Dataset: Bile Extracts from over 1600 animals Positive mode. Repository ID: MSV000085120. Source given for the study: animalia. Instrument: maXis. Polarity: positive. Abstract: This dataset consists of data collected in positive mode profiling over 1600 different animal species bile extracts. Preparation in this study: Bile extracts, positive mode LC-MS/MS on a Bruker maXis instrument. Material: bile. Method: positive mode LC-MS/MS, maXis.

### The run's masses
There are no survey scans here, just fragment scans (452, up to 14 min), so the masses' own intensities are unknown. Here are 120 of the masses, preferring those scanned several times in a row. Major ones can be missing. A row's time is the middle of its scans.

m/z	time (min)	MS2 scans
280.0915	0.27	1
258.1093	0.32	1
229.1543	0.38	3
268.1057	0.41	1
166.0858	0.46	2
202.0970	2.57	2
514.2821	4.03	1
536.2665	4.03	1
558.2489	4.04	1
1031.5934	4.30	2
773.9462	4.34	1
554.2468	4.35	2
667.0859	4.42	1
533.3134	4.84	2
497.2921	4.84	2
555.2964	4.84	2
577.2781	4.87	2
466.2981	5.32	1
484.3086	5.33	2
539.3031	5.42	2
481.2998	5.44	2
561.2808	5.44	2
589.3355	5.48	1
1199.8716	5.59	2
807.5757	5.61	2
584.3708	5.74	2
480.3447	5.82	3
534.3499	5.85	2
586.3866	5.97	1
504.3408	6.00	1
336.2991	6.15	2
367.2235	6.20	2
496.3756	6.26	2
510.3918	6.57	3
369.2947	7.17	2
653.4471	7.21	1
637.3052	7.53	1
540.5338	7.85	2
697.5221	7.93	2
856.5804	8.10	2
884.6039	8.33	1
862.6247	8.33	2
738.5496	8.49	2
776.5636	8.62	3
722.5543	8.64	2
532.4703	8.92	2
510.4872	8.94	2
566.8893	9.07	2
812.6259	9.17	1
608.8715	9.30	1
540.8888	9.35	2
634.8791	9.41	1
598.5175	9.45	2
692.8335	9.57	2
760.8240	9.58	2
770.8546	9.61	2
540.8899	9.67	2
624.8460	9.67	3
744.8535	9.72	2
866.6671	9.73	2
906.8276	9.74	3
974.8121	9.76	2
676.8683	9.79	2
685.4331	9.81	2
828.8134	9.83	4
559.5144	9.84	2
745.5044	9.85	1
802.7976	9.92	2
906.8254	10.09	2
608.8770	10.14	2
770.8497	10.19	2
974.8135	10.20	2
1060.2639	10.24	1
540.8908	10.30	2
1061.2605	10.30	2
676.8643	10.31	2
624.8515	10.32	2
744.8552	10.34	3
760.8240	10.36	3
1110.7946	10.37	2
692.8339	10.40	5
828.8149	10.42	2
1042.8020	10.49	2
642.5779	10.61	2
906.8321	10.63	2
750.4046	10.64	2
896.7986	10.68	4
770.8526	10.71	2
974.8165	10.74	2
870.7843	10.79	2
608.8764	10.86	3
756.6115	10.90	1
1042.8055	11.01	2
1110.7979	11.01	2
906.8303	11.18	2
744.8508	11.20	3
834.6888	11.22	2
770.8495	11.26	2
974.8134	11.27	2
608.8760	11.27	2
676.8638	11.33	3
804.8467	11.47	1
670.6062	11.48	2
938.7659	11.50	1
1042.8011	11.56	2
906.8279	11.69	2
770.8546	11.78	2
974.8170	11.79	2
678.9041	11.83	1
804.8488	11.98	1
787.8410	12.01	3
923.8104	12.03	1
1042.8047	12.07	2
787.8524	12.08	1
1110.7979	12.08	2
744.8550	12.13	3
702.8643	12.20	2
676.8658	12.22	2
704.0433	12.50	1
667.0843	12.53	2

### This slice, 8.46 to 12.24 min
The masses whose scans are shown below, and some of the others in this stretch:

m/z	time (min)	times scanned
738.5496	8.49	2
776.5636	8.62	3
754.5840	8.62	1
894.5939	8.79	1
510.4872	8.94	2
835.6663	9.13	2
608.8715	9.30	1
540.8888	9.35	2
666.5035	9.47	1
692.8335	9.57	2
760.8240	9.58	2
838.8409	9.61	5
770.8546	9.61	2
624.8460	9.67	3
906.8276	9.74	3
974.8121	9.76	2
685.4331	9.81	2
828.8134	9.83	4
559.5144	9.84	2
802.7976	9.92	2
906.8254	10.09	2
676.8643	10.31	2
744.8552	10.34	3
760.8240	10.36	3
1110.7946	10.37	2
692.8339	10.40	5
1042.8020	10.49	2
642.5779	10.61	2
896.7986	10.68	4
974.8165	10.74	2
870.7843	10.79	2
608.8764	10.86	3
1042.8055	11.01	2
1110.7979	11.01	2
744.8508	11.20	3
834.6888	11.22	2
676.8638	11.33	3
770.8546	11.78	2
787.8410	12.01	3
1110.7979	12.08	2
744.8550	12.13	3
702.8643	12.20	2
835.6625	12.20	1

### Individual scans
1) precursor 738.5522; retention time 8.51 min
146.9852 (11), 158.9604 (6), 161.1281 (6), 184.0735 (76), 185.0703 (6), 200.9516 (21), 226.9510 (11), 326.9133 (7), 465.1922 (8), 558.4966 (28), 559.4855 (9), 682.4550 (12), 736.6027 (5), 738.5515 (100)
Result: Best ion formula, uncertain: C41H77N3O6P+.

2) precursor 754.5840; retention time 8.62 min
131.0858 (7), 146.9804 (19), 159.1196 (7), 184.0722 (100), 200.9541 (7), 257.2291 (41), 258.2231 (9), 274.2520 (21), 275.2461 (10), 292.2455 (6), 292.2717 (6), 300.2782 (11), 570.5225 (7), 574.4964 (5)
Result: Best ion formula, uncertain: C42H81N3O6P+.

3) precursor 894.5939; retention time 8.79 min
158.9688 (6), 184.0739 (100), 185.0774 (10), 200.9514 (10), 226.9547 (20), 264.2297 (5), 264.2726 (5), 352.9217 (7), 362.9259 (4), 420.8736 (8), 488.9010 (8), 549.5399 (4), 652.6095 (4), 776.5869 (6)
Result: Formula only (level 4): ion C53H85NO8P+; adduct uncertain.

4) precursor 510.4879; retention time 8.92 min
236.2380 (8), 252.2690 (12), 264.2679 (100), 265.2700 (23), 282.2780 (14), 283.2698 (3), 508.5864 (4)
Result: Cer 18:1;O2/14:0, C32H63NO3, [M+H]+; ceramide by its class-specific fragments.

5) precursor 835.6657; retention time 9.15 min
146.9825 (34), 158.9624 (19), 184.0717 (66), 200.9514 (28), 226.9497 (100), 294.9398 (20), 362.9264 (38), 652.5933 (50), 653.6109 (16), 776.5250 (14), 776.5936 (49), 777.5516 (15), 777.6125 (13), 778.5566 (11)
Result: Mass differences fit C3H9N to 776.5936. Best ion formula, uncertain: C49H92N2O6P+.

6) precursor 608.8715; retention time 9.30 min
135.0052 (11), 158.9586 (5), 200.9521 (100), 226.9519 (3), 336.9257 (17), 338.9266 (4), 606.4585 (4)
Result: Likely inorganic or metal-containing ion.

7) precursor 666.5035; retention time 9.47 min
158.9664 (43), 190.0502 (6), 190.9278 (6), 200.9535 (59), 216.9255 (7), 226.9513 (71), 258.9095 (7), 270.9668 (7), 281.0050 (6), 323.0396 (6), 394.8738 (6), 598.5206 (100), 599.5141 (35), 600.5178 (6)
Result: Likely inorganic or metal-containing ion.

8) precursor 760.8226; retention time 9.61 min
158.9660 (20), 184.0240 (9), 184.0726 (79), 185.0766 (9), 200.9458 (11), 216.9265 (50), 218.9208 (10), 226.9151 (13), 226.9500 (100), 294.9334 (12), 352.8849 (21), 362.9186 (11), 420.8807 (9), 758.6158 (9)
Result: Probably not a sample metabolite as such: salt cluster ion, C10H10O20ClNa12+. This scan alone may not settle the call.

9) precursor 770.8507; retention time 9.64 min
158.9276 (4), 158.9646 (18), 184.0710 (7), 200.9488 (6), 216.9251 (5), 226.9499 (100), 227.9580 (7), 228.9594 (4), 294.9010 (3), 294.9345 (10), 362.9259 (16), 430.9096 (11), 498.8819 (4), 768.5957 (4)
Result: Likely salt cluster ion. This scan alone may not settle the call.

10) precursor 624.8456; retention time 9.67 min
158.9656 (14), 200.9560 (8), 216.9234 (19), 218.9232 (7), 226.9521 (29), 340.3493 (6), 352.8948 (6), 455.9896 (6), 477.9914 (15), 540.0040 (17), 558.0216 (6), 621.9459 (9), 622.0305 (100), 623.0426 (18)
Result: Likely inorganic or metal-containing ion. This scan alone may not settle the call.

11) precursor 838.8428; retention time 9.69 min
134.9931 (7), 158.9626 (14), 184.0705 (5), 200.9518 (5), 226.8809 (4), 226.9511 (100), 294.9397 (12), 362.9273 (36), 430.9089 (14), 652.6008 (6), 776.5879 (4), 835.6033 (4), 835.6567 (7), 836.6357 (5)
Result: Likely salt cluster ion.

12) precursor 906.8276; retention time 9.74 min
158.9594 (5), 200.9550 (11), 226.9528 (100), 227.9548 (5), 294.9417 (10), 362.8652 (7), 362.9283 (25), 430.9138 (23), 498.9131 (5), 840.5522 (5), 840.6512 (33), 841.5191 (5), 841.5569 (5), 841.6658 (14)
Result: Likely salt cluster ion. This scan alone may not settle the call.

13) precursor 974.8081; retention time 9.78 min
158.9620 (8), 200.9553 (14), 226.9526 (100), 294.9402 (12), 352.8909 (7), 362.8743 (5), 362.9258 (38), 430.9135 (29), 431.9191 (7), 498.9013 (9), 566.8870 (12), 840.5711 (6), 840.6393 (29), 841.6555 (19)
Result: Likely salt cluster ion.

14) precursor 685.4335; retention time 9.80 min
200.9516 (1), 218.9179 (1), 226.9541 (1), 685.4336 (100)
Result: Ion formula C42H63NaO4P+; adduct and structure open. This ion alone may not settle the call.

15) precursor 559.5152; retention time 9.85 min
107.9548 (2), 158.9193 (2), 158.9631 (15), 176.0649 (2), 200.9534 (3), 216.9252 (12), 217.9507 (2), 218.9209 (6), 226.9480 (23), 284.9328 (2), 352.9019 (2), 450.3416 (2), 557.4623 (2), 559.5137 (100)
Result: Likely inorganic or metal-containing ion.

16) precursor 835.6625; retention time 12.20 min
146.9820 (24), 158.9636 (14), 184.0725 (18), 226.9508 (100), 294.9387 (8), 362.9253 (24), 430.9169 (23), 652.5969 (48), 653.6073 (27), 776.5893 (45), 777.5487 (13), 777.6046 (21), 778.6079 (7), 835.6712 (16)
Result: Mass differences fit C3H9N to 776.5893. Ion formula C47H93N2NaO6P+; adduct and structure open.

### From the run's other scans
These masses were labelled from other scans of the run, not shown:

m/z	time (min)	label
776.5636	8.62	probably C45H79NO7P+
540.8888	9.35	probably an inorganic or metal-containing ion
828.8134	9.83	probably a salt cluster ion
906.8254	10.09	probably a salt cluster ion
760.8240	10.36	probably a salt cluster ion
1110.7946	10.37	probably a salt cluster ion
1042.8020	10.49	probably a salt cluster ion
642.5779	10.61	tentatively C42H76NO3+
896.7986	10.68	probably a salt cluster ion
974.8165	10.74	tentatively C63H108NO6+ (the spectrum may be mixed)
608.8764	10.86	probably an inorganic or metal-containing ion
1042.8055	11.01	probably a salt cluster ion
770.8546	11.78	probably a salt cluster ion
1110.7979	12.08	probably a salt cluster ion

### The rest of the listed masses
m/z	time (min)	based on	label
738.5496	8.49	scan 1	tentatively C41H77N3O6P+
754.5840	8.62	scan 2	tentatively C42H81N3O6P+
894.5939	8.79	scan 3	C53H85NO8P+
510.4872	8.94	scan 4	Cer 18:1;O2/14:0, C32H63NO3 [M+H]+
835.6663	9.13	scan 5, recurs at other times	tentatively C49H92N2O6P+ (perhaps background, or a peak's tail)
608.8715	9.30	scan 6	probably an inorganic or metal-containing ion
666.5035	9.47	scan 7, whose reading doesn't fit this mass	unknown
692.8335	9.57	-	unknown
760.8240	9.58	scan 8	probably a salt cluster ion
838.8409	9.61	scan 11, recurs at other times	probably a salt cluster ion (perhaps background, or a peak's tail)
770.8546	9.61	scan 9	probably a salt cluster ion
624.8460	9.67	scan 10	probably an inorganic or metal-containing ion
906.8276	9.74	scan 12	probably a salt cluster ion
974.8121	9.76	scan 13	probably a salt cluster ion
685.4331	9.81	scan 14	probably C42H63NaO4P+
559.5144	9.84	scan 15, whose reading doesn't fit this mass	unknown
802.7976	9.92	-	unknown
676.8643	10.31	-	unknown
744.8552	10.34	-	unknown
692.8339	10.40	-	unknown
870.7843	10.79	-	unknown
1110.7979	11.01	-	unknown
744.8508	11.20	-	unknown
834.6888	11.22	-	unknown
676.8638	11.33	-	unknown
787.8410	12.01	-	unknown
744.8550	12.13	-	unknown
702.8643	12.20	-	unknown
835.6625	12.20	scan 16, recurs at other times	probably C47H93N2NaO6P+ (perhaps background, or a peak's tail)